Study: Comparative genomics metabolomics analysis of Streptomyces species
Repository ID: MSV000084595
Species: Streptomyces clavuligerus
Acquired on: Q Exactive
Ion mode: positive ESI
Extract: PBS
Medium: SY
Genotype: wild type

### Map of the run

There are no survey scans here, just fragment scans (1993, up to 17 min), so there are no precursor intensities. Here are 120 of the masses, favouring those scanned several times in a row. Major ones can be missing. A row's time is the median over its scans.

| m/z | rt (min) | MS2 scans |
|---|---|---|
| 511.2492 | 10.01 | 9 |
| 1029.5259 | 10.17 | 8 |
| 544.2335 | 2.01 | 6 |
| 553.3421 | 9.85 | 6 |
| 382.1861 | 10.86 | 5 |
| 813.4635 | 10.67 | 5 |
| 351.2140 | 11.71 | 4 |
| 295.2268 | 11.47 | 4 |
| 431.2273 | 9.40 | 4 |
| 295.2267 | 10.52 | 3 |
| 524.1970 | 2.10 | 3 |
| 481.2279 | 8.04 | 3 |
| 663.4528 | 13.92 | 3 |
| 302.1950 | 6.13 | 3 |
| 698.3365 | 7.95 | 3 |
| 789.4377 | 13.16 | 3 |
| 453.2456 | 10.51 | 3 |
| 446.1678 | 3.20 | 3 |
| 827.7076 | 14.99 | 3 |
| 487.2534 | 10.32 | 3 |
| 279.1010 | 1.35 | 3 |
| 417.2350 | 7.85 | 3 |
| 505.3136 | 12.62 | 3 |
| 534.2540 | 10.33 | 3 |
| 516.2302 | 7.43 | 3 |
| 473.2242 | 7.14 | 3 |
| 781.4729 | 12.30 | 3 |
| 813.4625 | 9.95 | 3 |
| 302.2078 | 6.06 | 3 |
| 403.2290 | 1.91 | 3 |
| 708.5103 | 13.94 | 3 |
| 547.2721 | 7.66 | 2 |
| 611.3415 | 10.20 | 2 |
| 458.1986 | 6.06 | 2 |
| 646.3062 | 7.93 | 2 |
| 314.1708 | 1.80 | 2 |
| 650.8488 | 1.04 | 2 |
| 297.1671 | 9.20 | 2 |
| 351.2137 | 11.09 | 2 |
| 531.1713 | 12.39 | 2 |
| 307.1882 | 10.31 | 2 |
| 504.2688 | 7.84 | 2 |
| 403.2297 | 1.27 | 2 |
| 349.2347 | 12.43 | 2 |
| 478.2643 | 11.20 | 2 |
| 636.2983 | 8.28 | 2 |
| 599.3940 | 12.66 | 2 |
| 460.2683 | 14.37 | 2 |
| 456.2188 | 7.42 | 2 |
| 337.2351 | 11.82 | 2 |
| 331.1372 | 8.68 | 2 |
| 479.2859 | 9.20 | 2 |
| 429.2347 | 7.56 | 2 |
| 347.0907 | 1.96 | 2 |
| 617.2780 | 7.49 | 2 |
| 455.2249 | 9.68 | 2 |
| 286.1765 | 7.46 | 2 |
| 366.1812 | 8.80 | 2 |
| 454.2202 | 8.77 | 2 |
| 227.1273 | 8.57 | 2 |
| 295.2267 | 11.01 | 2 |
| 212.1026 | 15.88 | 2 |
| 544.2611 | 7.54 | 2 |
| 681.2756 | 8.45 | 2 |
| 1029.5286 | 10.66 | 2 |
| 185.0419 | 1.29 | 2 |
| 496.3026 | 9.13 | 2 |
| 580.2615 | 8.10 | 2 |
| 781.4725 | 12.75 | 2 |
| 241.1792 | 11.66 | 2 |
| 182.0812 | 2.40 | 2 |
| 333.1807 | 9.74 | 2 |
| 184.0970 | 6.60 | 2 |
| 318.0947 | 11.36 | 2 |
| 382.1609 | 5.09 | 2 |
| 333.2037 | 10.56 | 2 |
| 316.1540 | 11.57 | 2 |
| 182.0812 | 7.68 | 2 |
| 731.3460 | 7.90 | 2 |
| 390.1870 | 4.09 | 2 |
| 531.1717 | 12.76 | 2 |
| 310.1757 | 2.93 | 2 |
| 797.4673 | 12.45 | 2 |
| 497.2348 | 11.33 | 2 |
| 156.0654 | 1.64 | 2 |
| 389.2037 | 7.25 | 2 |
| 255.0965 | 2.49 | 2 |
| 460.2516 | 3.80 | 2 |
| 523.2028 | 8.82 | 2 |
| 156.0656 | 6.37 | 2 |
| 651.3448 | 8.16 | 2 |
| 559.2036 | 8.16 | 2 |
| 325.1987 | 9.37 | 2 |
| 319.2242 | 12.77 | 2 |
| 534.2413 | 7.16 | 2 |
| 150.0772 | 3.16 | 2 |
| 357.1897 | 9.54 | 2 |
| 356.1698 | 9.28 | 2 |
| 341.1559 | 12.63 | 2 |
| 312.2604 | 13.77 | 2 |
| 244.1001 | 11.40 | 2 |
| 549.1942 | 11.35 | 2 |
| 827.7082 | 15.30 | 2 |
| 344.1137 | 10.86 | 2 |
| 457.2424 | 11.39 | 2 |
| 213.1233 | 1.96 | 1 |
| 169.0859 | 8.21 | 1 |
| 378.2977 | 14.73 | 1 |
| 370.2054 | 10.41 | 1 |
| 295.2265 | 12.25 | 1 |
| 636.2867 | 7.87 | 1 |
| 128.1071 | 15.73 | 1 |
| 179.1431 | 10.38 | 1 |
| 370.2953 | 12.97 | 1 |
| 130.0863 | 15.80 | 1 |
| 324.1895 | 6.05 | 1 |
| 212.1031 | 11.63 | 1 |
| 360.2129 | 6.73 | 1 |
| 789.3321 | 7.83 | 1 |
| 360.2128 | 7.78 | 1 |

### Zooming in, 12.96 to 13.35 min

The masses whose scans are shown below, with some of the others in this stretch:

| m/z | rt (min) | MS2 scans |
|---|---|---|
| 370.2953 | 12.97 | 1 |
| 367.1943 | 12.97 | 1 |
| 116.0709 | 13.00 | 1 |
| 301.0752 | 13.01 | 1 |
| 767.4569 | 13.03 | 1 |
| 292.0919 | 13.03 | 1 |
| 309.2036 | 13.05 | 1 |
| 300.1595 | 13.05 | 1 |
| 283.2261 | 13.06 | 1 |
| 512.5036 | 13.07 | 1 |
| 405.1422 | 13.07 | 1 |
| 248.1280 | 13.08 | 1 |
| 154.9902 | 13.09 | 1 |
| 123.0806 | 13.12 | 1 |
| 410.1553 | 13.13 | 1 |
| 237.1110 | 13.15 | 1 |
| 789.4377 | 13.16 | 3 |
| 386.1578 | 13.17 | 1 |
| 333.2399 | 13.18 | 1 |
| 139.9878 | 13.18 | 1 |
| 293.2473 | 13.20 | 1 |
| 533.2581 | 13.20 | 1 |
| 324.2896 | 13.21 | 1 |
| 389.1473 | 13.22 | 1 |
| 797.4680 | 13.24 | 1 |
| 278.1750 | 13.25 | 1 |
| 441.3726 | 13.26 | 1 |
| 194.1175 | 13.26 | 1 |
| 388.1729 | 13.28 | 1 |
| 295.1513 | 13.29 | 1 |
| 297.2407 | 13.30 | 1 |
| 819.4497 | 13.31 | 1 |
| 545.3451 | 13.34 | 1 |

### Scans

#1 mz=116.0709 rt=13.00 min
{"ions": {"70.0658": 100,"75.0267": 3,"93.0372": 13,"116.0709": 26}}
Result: Ion C5H10NO2+, likely [M+H]+ of C5H9NO2; structure open. (p = 0.78). Likely class: Carboxylic acids and derivatives.
Ranked candidates for C5H9NO2 [M+H]+: 36% Proline, O=C(O)C1CCCN1 | 3% Allylglycine, C=CCC(N)C(=O)O | 61% not listed
Peak assignments: 70.0658: C4H8N+ (CH2O2 lost) | 116.0709: C5H10NO2+ (precursor)

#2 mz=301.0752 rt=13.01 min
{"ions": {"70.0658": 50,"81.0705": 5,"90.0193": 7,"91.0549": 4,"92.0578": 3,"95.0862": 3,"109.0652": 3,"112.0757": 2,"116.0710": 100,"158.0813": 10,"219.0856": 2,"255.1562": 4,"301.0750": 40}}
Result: Small ions: 81.0705 C6H9+.

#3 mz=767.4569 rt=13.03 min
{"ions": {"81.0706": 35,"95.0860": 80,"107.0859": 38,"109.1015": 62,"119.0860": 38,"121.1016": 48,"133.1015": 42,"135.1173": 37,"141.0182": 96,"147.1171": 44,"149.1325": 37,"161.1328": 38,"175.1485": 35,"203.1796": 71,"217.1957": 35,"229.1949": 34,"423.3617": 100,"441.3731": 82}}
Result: Ion formula C41H67O13+; adduct and structure open. (p = 1.00). Likely class: Prenol lipids.
Peak assignments: 81.0706: C6H9+ | 95.0860: C7H11+ | 107.0859: C8H11+ | 109.1015: C8H13+ | 119.0860: C9H11+ | 121.1016: C9H13+ | 133.1015: C10H13+ | 135.1173: C10H15+ | 141.0182: C6H5O4+ | 147.1171: C11H15+ | 149.1325: C11H17+ | 161.1328: C12H17+ | 175.1485: C13H19+ | 203.1796: C15H23+ | 217.1957: C16H25+ | 229.1949: C17H25+ | 441.3731: C30H49O2+

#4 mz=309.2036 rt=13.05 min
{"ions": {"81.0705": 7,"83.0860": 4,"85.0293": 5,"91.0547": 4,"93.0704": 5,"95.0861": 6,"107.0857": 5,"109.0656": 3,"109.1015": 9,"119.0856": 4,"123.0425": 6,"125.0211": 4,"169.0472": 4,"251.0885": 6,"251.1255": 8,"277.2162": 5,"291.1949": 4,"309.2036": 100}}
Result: Best ion formula, uncertain: C16H30NaO4+. (p = 0.86).
Peak assignments: 81.0705: C6H9+ | 83.0860: C6H11+ | 85.0293: C4H5O2+ | 91.0547: C7H7+ | 93.0704: C7H9+ | 95.0861: C7H11+ | 107.0857: C8H11+ | 109.0656: C7H9O+ | 109.1015: C8H13+ | 119.0856: C9H11+ | 123.0425: C5H8NaO2+ (C11H22O2 lost) | 125.0211: C4H6NaO3+ (C12H24O lost) | 169.0472: C6H10NaO4+ (C10H20 lost) | 251.1255: C12H20NaO4+ (C4H10 lost) | 309.2036: C16H30NaO4+ (precursor)

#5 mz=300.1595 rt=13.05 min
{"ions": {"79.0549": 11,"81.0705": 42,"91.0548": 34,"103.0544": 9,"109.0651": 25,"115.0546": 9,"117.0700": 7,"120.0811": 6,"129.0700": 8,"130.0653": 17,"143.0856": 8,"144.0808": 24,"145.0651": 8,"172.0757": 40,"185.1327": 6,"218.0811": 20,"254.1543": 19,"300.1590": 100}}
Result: Ion C18H22NO3+, likely [M+H]+ of C18H21NO3; structure open. (p = 0.75).
Peak assignments: 79.0549: C6H7+ | 81.0705: C6H9+ | 91.0548: C7H7+ | 103.0544: C8H7+ (C10H15NO3 lost) | 109.0651: C7H9O+ (C11H13NO2 lost) | 115.0546: C9H7+ (C9H15NO3 lost) | 117.0700: C9H9+ (C9H13NO3 lost) | 120.0811: C8H10N+ (C10H12O3 lost) | 129.0700: C10H9+ (C8H13NO3 lost) | 130.0653: C9H8N+ (C9H14O3 lost) | 143.0856: C11H11+ (C7H11NO3 lost) | 144.0808: C10H10N+ (C8H12O3 lost) | 145.0651: C10H9O+ (C8H13NO2 lost) | 172.0757: C11H10NO+ (C7H12O2 lost) | 185.1327: C14H17+ (C4H5NO3 lost) | 218.0811: C12H12NO3+ (C6H10 lost) | 254.1543: C17H20NO+ (CH2O2 lost) | 300.1590: C18H22NO3+ (precursor)

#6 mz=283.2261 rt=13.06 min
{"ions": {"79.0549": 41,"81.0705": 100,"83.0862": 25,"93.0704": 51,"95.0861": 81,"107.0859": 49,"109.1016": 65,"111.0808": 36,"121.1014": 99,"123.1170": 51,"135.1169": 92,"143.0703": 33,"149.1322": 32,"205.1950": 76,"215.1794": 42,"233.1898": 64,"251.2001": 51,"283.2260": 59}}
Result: Ion formula C17H31O3+; adduct and structure open. (p = 0.99).
Peak assignments: 79.0549: C6H7+ | 81.0705: C6H9+ | 83.0862: C6H11+ | 93.0704: C7H9+ (C10H22O3 lost) | 95.0861: C7H11+ (C10H20O3 lost) | 107.0859: C8H11+ (C9H20O3 lost) | 109.1016: C8H13+ (C9H18O3 lost) | 111.0808: C7H11O+ (C10H20O2 lost) | 121.1014: C9H13+ (C8H18O3 lost) | 123.1170: C9H15+ (C8H16O3 lost) | 135.1169: C10H15+ (C7H16O3 lost) | 143.0703: C7H11O3+ (C10H20 lost) | 149.1322: C11H17+ (C6H14O3 lost) | 205.1950: C15H25+ (C2H6O3 lost) | 215.1794: C16H23+ | 233.1898: C16H25O+ | 251.2001: C16H27O2+ (CH4O lost) | 283.2260: C17H31O3+ (precursor)

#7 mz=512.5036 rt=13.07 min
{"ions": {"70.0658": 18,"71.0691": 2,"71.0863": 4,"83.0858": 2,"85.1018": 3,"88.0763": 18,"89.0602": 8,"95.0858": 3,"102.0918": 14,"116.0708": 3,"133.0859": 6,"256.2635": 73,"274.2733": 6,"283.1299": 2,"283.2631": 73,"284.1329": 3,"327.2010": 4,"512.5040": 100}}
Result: Ion formula C32H66NO3+; adduct and structure open. (p = 0.99).
Peak assignments: 70.0658: C4H8N+ | 71.0863: C5H11+ | 85.1018: C6H13+ | 88.0763: C4H10NO+ | 102.0918: C5H12NO+ | 256.2635: C16H34NO+ | 283.2631: C18H35O2+ | 512.5040: C32H66NO3+ (precursor)

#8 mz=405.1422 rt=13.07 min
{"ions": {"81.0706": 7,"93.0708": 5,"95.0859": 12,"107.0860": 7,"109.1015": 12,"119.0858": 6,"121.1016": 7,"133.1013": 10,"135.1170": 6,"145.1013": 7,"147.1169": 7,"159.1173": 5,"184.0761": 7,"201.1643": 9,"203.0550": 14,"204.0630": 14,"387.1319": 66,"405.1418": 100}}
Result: Ion C21H22N2NaO5+, likely [M+Na]+ of C21H22N2O5; structure open. A better scan would help confirm this. (p = 0.70).
Peak assignments: 81.0706: C6H9+ | 93.0708: C7H9+ | 95.0859: C7H11+ | 107.0860: C8H11+ | 109.1015: C8H13+ | 119.0858: C9H11+ | 121.1016: C9H13+ | 133.1013: C10H13+ | 135.1170: C10H15+ | 145.1013: C11H13+ | 147.1169: C11H15+ | 159.1173: C12H15+ | 184.0761: C12H10NO+ | 203.0550: C9H10NNaO3+• | 204.0630: C9H11NNaO3+ | 387.1319: C21H20N2NaO4+ (H2O lost) | 405.1418: C21H22N2NaO5+ (precursor)

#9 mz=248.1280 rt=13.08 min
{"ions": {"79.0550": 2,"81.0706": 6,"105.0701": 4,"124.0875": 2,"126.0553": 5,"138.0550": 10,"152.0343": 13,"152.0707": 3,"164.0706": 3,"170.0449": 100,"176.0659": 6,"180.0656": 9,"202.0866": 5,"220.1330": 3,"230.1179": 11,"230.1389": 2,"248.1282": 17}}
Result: Ion formula C14H18NO3+; adduct and structure open. Much of the strong signal is not assigned to this ion.

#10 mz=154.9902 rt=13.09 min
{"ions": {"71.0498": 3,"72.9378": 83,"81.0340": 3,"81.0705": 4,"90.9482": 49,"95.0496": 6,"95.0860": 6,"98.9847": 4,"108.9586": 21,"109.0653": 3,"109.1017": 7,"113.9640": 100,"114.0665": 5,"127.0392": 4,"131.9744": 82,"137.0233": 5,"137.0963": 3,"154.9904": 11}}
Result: Likely inorganic or metal-containing ion. (p = 0.80)

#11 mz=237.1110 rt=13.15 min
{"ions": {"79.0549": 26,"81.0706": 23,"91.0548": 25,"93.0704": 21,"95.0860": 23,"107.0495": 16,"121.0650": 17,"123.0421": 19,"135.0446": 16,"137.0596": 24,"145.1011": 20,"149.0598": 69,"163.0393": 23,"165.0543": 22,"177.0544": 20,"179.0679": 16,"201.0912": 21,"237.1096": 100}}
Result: Mass differences fit 2 H2O to 201.0912. Small ions: 145.1011 C11H13+, 121.0650 C8H9O+, 107.0495 C7H7O+, 95.0860 C7H11+, 93.0704 C7H9+, 91.0548 C7H7+, 81.0706 C6H9+, 79.0549 C6H7+.

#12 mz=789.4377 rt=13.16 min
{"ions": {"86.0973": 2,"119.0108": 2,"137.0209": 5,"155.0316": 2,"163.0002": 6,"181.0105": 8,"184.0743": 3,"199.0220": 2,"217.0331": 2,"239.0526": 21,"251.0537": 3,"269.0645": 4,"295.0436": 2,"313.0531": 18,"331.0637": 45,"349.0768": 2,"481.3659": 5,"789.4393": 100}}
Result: Ion C41H66NaO13+, likely [M+Na]+ of C41H66O13; structure open. (p = 0.78).
Peak assignments: 119.0108: C5H4NaO2+ | 137.0209: C5H6NaO3+ | 155.0316: C5H8NaO4+ | 163.0002: C6H4NaO4+ | 181.0105: C6H6NaO5+ | 199.0220: C6H8NaO6+ | 217.0331: C6H10NaO7+ | 239.0526: C9H12NaO6+ | 251.0537: C10H12NaO6+ | 269.0645: C10H14NaO7+ | 295.0436: C11H12NaO8+ | 313.0531: C11H14NaO9+ | 331.0637: C11H16NaO10+ | 481.3659: C30H50NaO3+ | 789.4393: C41H66NaO13+ (precursor)

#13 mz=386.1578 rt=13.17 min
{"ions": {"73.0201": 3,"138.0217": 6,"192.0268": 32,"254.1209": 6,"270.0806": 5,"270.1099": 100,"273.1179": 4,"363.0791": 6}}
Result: Ion C19H25NNaO6+, likely [M+Na]+ of C19H25NO6; structure open. Another ion of the same compound would help confirm this. (p = 0.74).
Peak assignments: 192.0268: C7H7NNaO4+ (C12H18O2 lost) | 270.1099: C14H17NNaO3+ (C5H8O3 lost)

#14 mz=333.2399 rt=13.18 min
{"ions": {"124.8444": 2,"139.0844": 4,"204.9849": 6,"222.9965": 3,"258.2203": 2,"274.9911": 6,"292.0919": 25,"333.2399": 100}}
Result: Best ion formula, uncertain: C19H34NaO3+. Another ion of the same compound would help confirm this.

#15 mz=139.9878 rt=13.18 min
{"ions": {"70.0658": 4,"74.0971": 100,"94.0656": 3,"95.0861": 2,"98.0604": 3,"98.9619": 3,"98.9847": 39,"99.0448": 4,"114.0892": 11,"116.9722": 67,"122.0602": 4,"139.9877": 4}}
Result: Likely inorganic or metal-containing ion. A better scan would help confirm this. (p = 0.78)

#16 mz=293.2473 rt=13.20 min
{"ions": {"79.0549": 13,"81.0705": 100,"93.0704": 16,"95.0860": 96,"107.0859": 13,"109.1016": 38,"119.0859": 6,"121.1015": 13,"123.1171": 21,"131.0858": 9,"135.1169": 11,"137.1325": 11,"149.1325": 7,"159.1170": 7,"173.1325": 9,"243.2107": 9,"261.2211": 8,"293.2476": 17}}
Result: A weak lead: FA 18:3 methyl ester, C19H32O2, [M+H]+. (p = 0.54).
Peak assignments: 79.0549: C6H7+ | 81.0705: C6H9+ | 93.0704: C7H9+ | 95.0860: C7H11+ (C12H22O2 lost) | 107.0859: C8H11+ (C11H22O2 lost) | 109.1016: C8H13+ (C11H20O2 lost) | 119.0859: C9H11+ (C10H22O2 lost) | 121.1015: C9H13+ (C10H20O2 lost) | 123.1171: C9H15+ (C10H18O2 lost) | 131.0858: C10H11+ | 135.1169: C10H15+ (C9H18O2 lost) | 137.1325: C10H17+ (C9H16O2 lost) | 149.1325: C11H17+ (C8H16O2 lost) | 159.1170: C12H15+ | 243.2107: C18H27+ | 261.2211: C18H29O+ (CH4O lost) | 293.2476: C19H33O2+ (precursor)

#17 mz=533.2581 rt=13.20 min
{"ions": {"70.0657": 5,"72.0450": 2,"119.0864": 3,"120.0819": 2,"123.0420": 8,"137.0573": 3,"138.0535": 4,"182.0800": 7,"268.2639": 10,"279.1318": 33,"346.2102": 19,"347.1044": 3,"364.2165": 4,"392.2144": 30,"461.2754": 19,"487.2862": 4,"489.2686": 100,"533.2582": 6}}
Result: Ion C24H38N4NaO8+, likely [M+Na]+ of C24H38N4O8; structure open. Another ion of the same compound would help confirm this. (p = 0.74).
Peak assignments: 70.0657: C4H8N+ | 123.0420: C5H8NaO2+ | 268.2639: C17H34NO+ | 279.1318: C12H20N2NaO4+ | 346.2102: C17H29N3NaO3+ (C7H9NO5 lost) | 489.2686: C23H38N4NaO6+ (CO2 lost) | 533.2582: C24H38N4NaO8+ (precursor)

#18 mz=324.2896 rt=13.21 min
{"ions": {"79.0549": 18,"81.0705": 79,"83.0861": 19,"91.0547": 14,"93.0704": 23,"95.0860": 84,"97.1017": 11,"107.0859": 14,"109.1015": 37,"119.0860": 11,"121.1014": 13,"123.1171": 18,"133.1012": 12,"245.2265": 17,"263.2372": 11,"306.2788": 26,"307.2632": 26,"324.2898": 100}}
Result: Ion C20H38NO2+, likely [M+H]+ of C20H37NO2; structure open. (p = 0.97).
Peak assignments: 79.0549: C6H7+ | 81.0705: C6H9+ | 83.0861: C6H11+ | 91.0547: C7H7+ | 93.0704: C7H9+ | 95.0860: C7H11+ | 97.1017: C7H13+ | 107.0859: C8H11+ | 109.1015: C8H13+ | 119.0860: C9H11+ | 121.1014: C9H13+ | 123.1171: C9H15+ | 133.1012: C10H13+ | 245.2265: C18H29+ | 263.2372: C18H31O+ (C2H7NO lost) | 306.2788: C20H36NO+ (H2O lost) | 307.2632: C20H35O2+ (NH3 lost) | 324.2898: C20H38NO2+ (precursor)

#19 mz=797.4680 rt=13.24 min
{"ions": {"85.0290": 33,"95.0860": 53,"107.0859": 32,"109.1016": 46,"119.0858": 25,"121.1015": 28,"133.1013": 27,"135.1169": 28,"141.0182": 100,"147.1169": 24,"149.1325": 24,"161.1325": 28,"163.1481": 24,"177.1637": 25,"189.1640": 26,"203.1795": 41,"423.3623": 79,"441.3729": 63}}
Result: [M+H]+ of C42H68O14; a weak lead is Soyasaponin III, CC1(C)CC(O)C2(C)CCC3(C)C(=CCC4C5(C)CCC(OC6OC(C(=O)O)C(O)C(O)C6OC6OC(CO)C(O)C(O)C6O)C(C)(CO)C5CCC43C)C2C1 or something close to it. (p = 0.52).
Ranked candidates for C42H68O14 [M+H]+: 29% Soyasaponin III, CC1(C)CC(O)C2(C)CCC3(C)C(=CCC4C5(C)CCC(OC6OC(C(=O)O)C(O)C(O)C6OC6OC(CO)C(O)C(O)C6O)C(C)(CO)C5CCC43C)C2C1 | 71% not listed
Peak assignments: 85.0290: C4H5O2+ | 95.0860: C7H11+ | 107.0859: C8H11+ | 109.1016: C8H13+ | 119.0858: C9H11+ | 121.1015: C9H13+ | 133.1013: C10H13+ | 135.1169: C10H15+ | 141.0182: C6H5O4+ | 147.1169: C11H15+ | 149.1325: C11H17+ | 161.1325: C12H17+ | 163.1481: C12H19+ | 177.1637: C13H21+ | 189.1640: C14H21+ | 203.1795: C15H23+ | 423.3623: C30H47O+ | 441.3729: C30H49O2+

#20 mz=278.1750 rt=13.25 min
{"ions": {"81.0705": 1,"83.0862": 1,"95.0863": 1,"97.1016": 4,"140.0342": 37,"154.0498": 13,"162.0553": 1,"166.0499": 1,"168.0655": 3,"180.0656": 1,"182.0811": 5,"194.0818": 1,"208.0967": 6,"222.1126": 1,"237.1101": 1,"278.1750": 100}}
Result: Ion C16H24NO3+, likely [M+H]+ of C16H23NO3; structure open. (p = 0.89).
Ranked candidates for C16H23NO3 [M+H]+: 17% Cordypyridone B, C=CC1(C)CC(C)CC(C)C1c1c(O)ccn(O)c1=O | 16% CC1CC(C)C2c3c(ccn(O)c3=O)OC(C)C2(C)C1 | 12% C=CCC1CC(C)CC(C)C1c1c(O)ccn(O)c1=O | 10% Hypocrellutin A, CC1CC(C)C2c3c(ccn(O)c3=O)OC(C)(C1)C2C | 45% not listed
Peak assignments: 97.1016: C7H13+ (C9H11NO3 lost) | 140.0342: C6H6NO3+ (C10H18 lost) | 154.0498: C7H8NO3+ (C9H16 lost) | 168.0655: C8H10NO3+ (C8H14 lost) | 182.0811: C9H12NO3+ (C7H12 lost) | 208.0967: C11H14NO3+ (C5H10 lost) | 278.1750: C16H24NO3+ (precursor)

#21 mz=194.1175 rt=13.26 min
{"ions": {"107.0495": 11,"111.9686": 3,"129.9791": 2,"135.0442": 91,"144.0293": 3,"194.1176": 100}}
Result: [M]+ of C11H16NO2; a weak lead is (4-carboxyphenyl)methyl-trimethylazanium, C[N+](C)(C)Cc1ccc(C(=O)O)cc1 or something close to it. (p = 0.52).
Ranked candidates for C11H16NO2 [M]+: 48% (4-carboxyphenyl)methyl-trimethylazanium, C[N+](C)(C)Cc1ccc(C(=O)O)cc1 | 6% (3-carboxyphenyl)methyl-trimethylazanium, C[N+](C)(C)Cc1cccc(C(=O)O)c1 | 46% not listed
Peak assignments: 107.0495: C7H7O+ (C4H9NO lost) | 135.0442: C8H7O2+ (C3H9N lost) | 194.1176: C11H16NO2+ (precursor)

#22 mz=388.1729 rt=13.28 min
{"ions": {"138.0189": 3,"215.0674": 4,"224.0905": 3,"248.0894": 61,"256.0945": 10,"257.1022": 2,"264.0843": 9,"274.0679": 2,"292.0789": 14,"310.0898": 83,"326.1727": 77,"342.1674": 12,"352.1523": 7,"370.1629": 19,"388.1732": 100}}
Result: Ion C19H27NNaO6+, likely [M+Na]+ of C19H27NO6; structure open. (p = 0.97).
Ranked candidates for C19H27NO6 [M+Na]+: 44% Harzianic acid, CCCC=CC=CC(O)=C1C(=O)C(CC(O)(C(=O)O)C(C)C)N(C)C1=O | 3% CCCC=CC=CC(O)=C1C(=O)NC(CC(O)(C(=O)O)C(C)CC)C1=O (in silico) | 53% not listed
Peak assignments: 138.0189: C6H4NO3+ | 215.0674: C11H12NaO3+ (C8H15NO3 lost) | 248.0894: C11H15NNaO4+ (C8H12O2 lost) | 256.0945: C13H15NNaO3+ (C6H12O3 lost) | 264.0843: C11H15NNaO5+ (C8H12O lost) | 292.0789: C12H15NNaO6+ (C7H12 lost) | 326.1727: C18H25NNaO3+ (CH2O3 lost) | 342.1674: C18H25NNaO4+ (CH2O2 lost) | 370.1629: C19H25NNaO5+ (H2O lost) | 388.1732: C19H27NNaO6+ (precursor)

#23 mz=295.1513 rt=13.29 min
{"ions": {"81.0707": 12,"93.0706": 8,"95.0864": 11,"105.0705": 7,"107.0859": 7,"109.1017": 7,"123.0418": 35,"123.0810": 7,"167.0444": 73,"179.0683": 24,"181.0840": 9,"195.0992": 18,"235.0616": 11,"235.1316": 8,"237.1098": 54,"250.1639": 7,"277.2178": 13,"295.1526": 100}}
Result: Ion C14H24NaO5+, likely [M+Na]+ of C14H24O5; structure open. A better scan would help confirm this. (p = 0.71).
Peak assignments: 81.0707: C6H9+ | 93.0706: C7H9+ | 95.0864: C7H11+ | 105.0705: C8H9+ | 107.0859: C8H11+ (C6H13NaO5 lost) | 109.1017: C8H13+ (C6H11NaO5 lost) | 123.0418: C5H8NaO2+ (C9H16O3 lost) | 123.0810: C8H11O+ (C6H13NaO4 lost) | 179.0683: C8H12NaO3+ (C6H12O2 lost) | 181.0840: C8H14NaO3+ (C6H10O2 lost) | 195.0992: C9H16NaO3+ (C5H8O2 lost) | 235.1316: C12H20NaO3+ (C2H4O2 lost) | 237.1098: C11H18NaO4+ (C3H6O lost) | 295.1526: C14H24NaO5+ (precursor)

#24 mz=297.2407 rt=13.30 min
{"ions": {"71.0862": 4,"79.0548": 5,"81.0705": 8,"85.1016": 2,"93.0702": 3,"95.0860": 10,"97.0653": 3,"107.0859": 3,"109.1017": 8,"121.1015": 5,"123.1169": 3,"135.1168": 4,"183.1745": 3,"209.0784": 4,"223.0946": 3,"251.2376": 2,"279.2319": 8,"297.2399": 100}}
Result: Mass differences fit H2O to 279.2319. Small ions: 135.1168 C10H15+, 123.1169 C9H15+, 97.0653 C6H9O+, 95.0860 C7H11+, 93.0702 C7H9+, 85.1016 C6H13+, 81.0705 C6H9+, 79.0548 C6H7+, 71.0862 C5H11+.

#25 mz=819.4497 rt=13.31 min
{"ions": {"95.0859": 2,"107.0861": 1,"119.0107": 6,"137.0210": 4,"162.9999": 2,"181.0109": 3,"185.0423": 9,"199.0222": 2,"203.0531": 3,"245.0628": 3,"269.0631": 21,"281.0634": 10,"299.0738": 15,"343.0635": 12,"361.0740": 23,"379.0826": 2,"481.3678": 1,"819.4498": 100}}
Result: Comes out with scan 19, and together they fit one molecule, C42H68O14, as [M+H]+ there and [M+Na]+ here. The ion is then C42H68NaO14+.
Ranked candidates for C42H68O14 [M+Na]+: 47% Soyasaponin III, CC1(C)CC(O)C2(C)CCC3(C)C(=CCC4C5(C)CCC(OC6OC(C(=O)O)C(O)C(O)C6OC6OC(CO)C(O)C(O)C6O)C(C)(CO)C5CCC43C)C2C1 | 5% CC1(C)CCC2(CO)C(O)CC3(C)C(=CCC4C5(C)CCC(OC6OC(C(=O)O)C(O)C(O)C6OC6OC(CO)C(O)C(O)C6O)C(C)(C)C5CCC43C)C2C1 | 4% CC1(C)CCC2(C(=O)O)CCC3(C)C(CCC4C5(C)CCCC(C)(OC6OC(C(=O)O)C(O)C(O)C6OC6OC(CO)C(O)C(O)C6O)C5CCC43C)C2(C)C1 | 44% not listed
Peak assignments: 95.0859: C7H11+ | 107.0861: C8H11+ | 119.0107: C5H4NaO2+ | 137.0210: C5H6NaO3+ | 162.9999: C6H4NaO4+ | 181.0109: C6H6NaO5+ | 185.0423: C6H10NaO5+ | 199.0222: C6H8NaO6+ | 203.0531: C6H12NaO6+ | 245.0628: C8H14NaO7+ | 269.0631: C10H14NaO7+ | 281.0634: C11H14NaO7+ | 299.0738: C11H16NaO8+ | 343.0635: C12H16NaO10+ | 361.0740: C12H18NaO11+ | 379.0826: C21H15O7+ | 819.4498: C42H68NaO14+ (precursor)

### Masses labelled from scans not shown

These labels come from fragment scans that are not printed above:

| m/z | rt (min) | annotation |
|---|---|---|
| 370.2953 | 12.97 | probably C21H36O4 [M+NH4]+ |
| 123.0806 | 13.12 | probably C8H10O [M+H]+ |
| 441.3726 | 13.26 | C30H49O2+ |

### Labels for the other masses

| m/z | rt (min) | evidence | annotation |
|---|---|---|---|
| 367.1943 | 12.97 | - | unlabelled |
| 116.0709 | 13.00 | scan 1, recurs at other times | probably C5H9NO2 [M+H]+ (perhaps background, or a peak's tail) |
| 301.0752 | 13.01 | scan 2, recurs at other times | unlabelled (perhaps background, or a peak's tail) |
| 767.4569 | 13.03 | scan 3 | C41H67O13+ |
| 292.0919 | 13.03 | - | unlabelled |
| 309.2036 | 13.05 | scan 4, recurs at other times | tentatively C16H30NaO4+ (perhaps background, or a peak's tail) |
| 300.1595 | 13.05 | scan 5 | probably C18H21NO3 [M+H]+ |
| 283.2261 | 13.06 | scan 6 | C17H31O3+ |
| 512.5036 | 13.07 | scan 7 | C32H66NO3+ |
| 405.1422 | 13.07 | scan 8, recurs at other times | probably C21H22N2O5 [M+Na]+ (perhaps background, or a peak's tail) |
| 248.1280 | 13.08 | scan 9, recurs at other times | probably C14H18NO3+ (the spectrum may be mixed) (perhaps background, or a peak's tail) |
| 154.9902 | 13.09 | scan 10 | probably an inorganic or metal-containing ion |
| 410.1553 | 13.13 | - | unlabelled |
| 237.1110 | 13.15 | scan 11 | unlabelled |
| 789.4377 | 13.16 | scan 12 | probably C41H66O13 [M+Na]+ |
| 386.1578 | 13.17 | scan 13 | probably C19H25NO6 [M+Na]+ |
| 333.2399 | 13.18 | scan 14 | tentatively C19H34NaO3+ |
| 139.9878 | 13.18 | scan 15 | probably an inorganic or metal-containing ion |
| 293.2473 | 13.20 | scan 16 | tentatively FA 18:3 methyl ester, C19H32O2 [M+H]+ |
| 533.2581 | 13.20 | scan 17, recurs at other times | probably C24H38N4O8 [M+Na]+ (perhaps background, or a peak's tail) |
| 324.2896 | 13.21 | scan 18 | probably C20H37NO2 [M+H]+ |
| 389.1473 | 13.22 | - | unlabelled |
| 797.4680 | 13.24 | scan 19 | tentatively Soyasaponin III or an isomer, C42H68O14 [M+H]+ |
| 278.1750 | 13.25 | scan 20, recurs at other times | probably C16H23NO3 [M+H]+ (perhaps background, or a peak's tail) |
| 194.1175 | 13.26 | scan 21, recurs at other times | tentatively (4-carboxyphenyl)methyl-trimethylazanium or an isomer, C11H16NO2 [M]+, usually a lab contaminant (perhaps background, or a peak's tail) |
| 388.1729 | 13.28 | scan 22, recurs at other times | probably C19H27NO6 [M+Na]+ (perhaps background, or a peak's tail) |
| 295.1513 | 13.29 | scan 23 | probably C14H24O5 [M+Na]+ |
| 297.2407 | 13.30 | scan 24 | unlabelled |
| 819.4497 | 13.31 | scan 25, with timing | probably [M+Na]+ of the molecule that gives 797.4680 (tentatively Soyasaponin III or an isomer) |
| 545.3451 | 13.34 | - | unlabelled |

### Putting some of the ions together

- At 13.24 min, 2 masses probably come from one molecule, tentatively Soyasaponin III or an isomer (C42H68O14): 797.4680 [M+H]+ and 819.4497 [M+Na]+.